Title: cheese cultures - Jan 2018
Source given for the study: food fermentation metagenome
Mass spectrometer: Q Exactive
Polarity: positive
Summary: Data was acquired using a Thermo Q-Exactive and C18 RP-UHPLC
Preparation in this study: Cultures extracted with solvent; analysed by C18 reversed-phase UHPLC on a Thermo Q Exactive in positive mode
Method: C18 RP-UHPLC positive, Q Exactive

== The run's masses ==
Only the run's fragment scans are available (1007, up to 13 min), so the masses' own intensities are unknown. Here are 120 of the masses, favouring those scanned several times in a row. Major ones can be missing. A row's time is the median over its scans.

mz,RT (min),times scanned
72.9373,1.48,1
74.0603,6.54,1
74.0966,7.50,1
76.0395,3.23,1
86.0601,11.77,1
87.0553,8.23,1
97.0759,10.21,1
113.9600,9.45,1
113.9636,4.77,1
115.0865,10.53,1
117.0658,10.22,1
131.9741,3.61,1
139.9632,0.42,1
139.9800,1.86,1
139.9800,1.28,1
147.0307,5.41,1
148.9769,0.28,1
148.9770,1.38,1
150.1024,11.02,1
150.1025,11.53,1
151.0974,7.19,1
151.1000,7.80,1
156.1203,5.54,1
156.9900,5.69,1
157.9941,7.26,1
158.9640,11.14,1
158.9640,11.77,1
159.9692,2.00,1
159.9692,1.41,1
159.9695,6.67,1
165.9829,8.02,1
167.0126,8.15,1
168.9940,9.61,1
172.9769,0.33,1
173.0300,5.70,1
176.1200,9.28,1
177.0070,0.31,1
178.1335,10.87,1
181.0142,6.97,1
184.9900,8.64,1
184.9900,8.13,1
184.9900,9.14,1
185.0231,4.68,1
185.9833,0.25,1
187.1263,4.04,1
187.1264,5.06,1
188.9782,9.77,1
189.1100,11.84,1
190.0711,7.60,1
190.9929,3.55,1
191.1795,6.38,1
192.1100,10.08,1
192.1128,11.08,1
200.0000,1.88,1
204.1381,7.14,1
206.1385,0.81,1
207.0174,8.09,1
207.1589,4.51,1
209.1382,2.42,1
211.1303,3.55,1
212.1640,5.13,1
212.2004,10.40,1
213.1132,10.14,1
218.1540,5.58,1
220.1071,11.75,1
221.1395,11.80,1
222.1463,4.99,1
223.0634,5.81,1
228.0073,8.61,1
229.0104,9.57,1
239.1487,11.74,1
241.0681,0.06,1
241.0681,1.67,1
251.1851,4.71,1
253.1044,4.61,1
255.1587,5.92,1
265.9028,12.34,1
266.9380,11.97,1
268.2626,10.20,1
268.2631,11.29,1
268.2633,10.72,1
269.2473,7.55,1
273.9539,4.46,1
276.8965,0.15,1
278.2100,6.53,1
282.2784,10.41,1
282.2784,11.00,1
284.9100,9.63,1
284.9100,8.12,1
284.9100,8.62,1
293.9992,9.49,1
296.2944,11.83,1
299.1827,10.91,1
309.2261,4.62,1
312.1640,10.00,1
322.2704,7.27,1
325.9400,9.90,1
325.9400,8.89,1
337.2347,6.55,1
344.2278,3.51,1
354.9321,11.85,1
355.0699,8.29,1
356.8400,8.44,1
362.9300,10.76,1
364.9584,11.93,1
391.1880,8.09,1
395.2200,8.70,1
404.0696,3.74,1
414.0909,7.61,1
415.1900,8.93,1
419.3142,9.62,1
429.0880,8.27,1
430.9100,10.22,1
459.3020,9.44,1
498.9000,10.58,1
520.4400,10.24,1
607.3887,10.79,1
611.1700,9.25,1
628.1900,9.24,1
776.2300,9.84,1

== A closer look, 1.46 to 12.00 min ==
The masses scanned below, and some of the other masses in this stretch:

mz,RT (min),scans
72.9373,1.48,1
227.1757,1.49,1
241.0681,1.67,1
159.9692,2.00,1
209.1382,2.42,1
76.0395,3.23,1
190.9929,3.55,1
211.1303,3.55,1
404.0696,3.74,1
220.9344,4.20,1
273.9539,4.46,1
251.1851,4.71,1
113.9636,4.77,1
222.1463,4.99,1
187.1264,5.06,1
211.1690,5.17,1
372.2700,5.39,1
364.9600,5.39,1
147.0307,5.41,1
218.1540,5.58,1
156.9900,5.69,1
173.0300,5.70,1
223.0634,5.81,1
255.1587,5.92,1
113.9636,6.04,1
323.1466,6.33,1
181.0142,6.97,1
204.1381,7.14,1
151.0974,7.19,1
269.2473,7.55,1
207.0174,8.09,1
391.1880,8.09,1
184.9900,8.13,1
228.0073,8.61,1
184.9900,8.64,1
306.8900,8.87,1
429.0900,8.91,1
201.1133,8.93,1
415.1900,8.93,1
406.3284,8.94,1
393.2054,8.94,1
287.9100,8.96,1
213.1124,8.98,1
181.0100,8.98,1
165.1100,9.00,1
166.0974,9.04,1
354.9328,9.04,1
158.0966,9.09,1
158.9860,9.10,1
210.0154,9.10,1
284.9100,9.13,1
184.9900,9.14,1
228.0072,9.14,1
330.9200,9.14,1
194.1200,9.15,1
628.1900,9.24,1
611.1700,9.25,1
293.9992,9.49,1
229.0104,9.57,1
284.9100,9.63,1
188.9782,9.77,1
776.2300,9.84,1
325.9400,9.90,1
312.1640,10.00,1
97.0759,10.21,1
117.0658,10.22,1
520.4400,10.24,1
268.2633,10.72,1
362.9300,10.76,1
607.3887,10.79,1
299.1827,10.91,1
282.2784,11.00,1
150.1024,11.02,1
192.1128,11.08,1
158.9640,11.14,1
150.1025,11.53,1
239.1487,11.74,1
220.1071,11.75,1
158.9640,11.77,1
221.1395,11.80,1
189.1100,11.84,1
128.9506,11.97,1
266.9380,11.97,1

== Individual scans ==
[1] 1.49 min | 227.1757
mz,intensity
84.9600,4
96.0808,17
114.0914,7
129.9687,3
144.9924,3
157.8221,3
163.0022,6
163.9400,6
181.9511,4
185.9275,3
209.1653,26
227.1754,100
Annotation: Ion formula C12H23N2O2+; adduct and structure open. A better scan would help confirm this. Confidence 0.97.
Peaks:
m/z 96.0808 C6H10N+
m/z 114.0914 C6H12NO+
m/z 209.1653 C12H21N2O+ (loss of H2O)
m/z 227.1754 C12H23N2O2+ precursor

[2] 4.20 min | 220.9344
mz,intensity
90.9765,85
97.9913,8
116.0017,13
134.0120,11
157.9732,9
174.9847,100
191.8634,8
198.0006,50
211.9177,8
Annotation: Likely inorganic or metal-containing ion. Confidence 0.80.

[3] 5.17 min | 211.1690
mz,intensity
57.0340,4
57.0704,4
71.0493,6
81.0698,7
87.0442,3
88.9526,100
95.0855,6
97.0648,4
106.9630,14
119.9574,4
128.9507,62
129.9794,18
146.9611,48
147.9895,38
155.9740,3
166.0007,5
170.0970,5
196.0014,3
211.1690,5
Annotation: Best ion formula, uncertain: C13H23O2+. Much of the strong signal is not assigned to this ion.

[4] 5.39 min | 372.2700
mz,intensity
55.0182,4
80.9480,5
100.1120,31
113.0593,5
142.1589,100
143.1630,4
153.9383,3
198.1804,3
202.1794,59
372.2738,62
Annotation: Unknown.

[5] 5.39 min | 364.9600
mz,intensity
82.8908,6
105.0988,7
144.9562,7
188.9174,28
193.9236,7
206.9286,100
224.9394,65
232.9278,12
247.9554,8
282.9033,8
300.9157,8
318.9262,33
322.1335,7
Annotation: Likely inorganic or metal-containing ion. Confidence 0.80.

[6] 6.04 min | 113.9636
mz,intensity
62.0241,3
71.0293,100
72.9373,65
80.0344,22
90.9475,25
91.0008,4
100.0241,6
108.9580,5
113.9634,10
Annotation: Reads as iron adduct ion (FeC2H4NO+). A better scan would help confirm this. Confidence 0.93.

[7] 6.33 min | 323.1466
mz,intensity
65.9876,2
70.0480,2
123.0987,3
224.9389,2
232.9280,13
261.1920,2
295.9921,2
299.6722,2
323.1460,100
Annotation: Ion formula C15H24NaO6+; adduct and structure open. Another ion of the same compound would help confirm this.

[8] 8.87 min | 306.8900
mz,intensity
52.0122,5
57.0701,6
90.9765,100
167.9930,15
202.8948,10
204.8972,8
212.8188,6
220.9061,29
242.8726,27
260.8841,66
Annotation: Likely inorganic or metal-containing ion. Confidence 0.80.

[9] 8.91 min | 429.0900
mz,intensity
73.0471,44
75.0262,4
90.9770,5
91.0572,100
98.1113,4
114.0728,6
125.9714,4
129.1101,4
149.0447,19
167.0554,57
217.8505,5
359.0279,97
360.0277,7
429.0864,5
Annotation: Likely siloxane background ion. Confidence 0.95.

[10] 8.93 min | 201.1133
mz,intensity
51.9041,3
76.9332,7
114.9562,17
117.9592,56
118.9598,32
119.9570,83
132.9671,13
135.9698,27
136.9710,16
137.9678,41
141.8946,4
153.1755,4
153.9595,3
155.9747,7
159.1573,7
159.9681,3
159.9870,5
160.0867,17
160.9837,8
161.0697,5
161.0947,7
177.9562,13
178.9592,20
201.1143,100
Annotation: Likely inorganic or metal-containing ion. Confidence 0.80.

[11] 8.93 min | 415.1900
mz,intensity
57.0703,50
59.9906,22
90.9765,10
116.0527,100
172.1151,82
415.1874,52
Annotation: Formula candidates: C19H31N2O6S+ 0.26.

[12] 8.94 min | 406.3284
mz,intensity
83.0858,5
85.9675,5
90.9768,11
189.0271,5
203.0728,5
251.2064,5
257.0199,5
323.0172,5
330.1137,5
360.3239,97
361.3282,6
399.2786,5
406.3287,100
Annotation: Best ion formula, uncertain: C23H45NNaO3+. A better scan would help confirm this. Confidence 0.86.
Structure candidates for C23H45NO3 [M+Na]+, most likely first:
Serinolamide A, CCCCCCCCCCCCCC=CCCC(=O)N(C)C(CO)COC (14%)
11-(dodecanoylamino)undecanoic acid, CCCCCCCCCCCC(=O)NCCCCCCCCCCC(=O)O (3%)
other (83%)
Peaks:
m/z 83.0858 C6H11+
m/z 360.3239 C22H43NNaO+ (loss of CH2O2)
m/z 406.3287 C23H45NNaO3+ precursor

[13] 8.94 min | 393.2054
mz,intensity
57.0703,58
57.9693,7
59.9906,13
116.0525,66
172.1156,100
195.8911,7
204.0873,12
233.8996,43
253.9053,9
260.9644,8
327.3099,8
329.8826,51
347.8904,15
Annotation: Best ion formula, uncertain: C18H37N2OS3+. A better scan would help confirm this. Confidence 0.73.
Peaks:
m/z 57.0703 C4H9+
m/z 59.9906 CH2NS+
m/z 116.0525 C5H10NS+
m/z 172.1156 C9H18NS+
m/z 204.0873 C9H18NS2+

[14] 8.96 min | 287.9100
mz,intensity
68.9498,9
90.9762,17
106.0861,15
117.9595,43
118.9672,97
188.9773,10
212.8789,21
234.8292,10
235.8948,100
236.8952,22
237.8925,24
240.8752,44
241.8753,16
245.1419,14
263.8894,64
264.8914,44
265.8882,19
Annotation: Likely inorganic or metal-containing ion. Confidence 0.80.

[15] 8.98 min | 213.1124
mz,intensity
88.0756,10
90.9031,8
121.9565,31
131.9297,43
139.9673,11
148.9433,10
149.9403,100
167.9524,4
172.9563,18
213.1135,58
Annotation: Likely inorganic or metal-containing ion. A better scan would help confirm this. Confidence 0.52.

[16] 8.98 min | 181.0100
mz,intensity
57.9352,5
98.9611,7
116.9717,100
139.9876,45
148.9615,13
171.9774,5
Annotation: Likely inorganic or metal-containing ion. Confidence 0.80.

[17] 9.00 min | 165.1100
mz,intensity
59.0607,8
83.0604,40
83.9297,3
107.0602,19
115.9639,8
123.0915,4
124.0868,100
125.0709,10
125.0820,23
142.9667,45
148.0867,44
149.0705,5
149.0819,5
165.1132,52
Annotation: Not annotated.

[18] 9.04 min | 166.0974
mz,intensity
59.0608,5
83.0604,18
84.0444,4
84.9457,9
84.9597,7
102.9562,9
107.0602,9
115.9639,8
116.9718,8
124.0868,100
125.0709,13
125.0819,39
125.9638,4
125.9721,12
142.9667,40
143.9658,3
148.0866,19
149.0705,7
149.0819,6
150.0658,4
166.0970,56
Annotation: C8H12N3O+; most likely C8H11N3O as [M+H]+. No structure assigned. Confidence 0.81.
Peaks:
m/z 59.0608 C2H7N2+
m/z 83.0604 C4H7N2+ (loss of C4H5NO)
m/z 84.0444 C4H6NO+ (loss of C4H6N2)
m/z 107.0602 C6H7N2+ (loss of C2H5NO)
m/z 124.0868 C6H10N3+ (loss of C2H2O)
m/z 125.0709 C6H9N2O+ (loss of C2H3N)
m/z 148.0866 C8H10N3+ (loss of H2O)
m/z 149.0705 C8H9N2O+ (loss of NH3)
m/z 150.0658 C7H8N3O+ (loss of CH4)
m/z 166.0970 C8H12N3O+ precursor

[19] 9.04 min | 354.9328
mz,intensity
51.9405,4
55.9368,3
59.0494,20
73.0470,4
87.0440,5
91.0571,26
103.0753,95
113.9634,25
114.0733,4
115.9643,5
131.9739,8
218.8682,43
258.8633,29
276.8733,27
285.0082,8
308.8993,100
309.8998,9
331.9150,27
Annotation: Likely inorganic or metal-containing ion. Confidence 0.80.

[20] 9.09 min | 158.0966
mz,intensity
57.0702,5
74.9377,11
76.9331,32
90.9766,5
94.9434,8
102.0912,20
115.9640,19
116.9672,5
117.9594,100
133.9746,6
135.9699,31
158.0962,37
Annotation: Likely inorganic or metal-containing ion. Confidence 0.80.

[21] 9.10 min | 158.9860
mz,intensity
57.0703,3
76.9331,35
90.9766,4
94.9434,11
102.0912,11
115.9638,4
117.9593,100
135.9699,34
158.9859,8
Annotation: Likely inorganic or metal-containing ion. Confidence 0.80.

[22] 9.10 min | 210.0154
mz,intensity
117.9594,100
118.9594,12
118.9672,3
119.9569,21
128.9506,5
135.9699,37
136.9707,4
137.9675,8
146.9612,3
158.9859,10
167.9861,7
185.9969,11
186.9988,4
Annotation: Likely inorganic or metal-containing ion. Confidence 0.80.

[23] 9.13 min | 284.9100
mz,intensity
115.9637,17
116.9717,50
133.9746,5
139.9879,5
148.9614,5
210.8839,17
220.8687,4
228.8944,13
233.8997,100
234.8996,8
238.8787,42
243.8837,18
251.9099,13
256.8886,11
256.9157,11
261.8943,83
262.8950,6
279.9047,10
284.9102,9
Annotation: Likely inorganic or metal-containing ion. Confidence 0.80.

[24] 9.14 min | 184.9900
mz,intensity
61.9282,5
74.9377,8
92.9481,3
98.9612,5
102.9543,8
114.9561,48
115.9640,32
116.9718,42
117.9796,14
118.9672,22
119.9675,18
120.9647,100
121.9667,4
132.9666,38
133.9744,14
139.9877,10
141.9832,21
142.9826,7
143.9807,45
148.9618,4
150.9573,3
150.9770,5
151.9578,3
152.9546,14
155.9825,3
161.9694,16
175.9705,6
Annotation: Likely inorganic or metal-containing ion. Confidence 0.80.

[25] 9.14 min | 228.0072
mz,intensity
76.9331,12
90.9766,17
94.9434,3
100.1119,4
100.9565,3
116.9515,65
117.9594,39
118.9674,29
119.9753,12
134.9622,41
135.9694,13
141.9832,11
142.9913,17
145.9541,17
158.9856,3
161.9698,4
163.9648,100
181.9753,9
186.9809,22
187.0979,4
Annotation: Likely inorganic or metal-containing ion. Confidence 0.80.

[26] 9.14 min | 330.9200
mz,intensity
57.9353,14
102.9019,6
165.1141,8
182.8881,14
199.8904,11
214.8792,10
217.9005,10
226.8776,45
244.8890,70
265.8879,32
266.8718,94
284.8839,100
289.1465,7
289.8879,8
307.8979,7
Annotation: Likely inorganic or metal-containing ion. Confidence 0.80.

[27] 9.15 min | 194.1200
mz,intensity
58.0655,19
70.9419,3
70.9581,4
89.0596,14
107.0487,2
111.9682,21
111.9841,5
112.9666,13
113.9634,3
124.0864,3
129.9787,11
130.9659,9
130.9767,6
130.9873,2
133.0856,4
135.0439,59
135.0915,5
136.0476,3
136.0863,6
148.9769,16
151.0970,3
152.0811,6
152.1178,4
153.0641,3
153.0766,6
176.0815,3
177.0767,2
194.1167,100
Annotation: C11H16NO2+; most likely C11H15NO2 as [M+H]+. No structure assigned. Confidence 0.82.
Peaks:
m/z 58.0655 C3H8N+
m/z 107.0487 C7H7O+ (loss of C4H9NO)
m/z 135.0439 C8H7O2+ (loss of C3H9N)
m/z 194.1167 C11H16NO2+ precursor

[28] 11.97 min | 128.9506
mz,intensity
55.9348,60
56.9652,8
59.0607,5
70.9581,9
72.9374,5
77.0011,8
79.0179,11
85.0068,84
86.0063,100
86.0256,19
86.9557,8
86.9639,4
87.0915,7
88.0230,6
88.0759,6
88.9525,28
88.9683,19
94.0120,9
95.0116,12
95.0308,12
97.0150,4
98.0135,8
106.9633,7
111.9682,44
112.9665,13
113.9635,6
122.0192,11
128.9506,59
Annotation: Likely inorganic or metal-containing ion. A better scan would help confirm this. Confidence 0.78.

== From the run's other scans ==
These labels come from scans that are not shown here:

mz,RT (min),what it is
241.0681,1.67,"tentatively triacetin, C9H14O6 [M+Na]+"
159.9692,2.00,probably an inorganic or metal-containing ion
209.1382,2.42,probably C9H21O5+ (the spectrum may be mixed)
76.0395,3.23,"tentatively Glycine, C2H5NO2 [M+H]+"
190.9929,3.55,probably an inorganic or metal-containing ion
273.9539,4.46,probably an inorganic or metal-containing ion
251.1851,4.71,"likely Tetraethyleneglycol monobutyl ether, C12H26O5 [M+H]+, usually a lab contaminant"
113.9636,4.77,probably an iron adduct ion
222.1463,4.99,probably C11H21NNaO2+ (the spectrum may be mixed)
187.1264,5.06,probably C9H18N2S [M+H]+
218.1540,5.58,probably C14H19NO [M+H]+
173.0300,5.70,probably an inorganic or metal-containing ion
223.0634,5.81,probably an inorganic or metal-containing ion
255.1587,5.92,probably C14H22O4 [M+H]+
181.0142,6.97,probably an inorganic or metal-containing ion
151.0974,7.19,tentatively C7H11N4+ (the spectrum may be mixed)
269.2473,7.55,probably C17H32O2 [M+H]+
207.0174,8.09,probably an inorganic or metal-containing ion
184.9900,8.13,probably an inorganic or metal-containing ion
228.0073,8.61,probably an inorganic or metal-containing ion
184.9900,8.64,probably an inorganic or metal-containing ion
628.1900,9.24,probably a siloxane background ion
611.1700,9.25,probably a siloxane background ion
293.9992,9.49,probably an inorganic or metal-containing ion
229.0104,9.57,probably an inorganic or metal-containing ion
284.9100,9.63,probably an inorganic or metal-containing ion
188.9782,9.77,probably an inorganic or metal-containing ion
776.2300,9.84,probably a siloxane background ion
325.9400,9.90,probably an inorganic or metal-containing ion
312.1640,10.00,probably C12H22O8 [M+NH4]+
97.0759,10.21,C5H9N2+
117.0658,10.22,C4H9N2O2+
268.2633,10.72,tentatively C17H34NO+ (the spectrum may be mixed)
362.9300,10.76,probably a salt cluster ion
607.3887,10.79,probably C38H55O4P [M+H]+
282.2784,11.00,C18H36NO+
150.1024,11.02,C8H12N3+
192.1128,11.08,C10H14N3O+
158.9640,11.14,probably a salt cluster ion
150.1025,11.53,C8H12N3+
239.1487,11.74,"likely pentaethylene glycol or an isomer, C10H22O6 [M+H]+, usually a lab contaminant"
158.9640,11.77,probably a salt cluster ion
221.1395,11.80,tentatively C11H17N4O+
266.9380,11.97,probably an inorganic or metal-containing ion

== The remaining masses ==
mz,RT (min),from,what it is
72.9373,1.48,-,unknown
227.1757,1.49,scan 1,probably C12H23N2O2+
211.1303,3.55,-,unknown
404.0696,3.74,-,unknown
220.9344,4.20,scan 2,probably an inorganic or metal-containing ion
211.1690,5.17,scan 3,tentatively C13H23O2+ (the spectrum may be mixed)
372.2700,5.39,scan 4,unknown
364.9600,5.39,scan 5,probably an inorganic or metal-containing ion
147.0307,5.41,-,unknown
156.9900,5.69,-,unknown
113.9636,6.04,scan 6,probably an iron adduct ion
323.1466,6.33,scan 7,probably C15H24NaO6+
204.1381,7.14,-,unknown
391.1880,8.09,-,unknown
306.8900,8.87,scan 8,probably an inorganic or metal-containing ion
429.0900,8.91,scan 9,probably a siloxane background ion
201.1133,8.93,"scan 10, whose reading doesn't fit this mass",unknown
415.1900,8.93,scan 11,unknown
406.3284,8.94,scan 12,tentatively C23H45NNaO3+
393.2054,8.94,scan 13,tentatively C18H37N2OS3+
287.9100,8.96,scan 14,probably an inorganic or metal-containing ion
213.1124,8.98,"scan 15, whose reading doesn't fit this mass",unknown
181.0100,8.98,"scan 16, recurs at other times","probably an inorganic or metal-containing ion (perhaps background, or a peak's tail)"
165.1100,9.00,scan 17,unknown
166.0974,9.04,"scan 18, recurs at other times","probably C8H11N3O [M+H]+ (perhaps background, or a peak's tail)"
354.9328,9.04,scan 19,probably an inorganic or metal-containing ion
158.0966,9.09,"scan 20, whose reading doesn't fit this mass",unknown
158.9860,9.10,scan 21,probably an inorganic or metal-containing ion
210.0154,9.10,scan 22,probably an inorganic or metal-containing ion
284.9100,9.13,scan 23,probably an inorganic or metal-containing ion
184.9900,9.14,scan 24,probably an inorganic or metal-containing ion
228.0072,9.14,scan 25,probably an inorganic or metal-containing ion
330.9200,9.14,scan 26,probably an inorganic or metal-containing ion
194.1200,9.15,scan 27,probably C11H15NO2 [M+H]+
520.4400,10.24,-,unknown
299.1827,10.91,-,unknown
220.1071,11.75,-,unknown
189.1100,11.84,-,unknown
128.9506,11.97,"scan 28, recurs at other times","probably an inorganic or metal-containing ion (perhaps background, or a peak's tail)"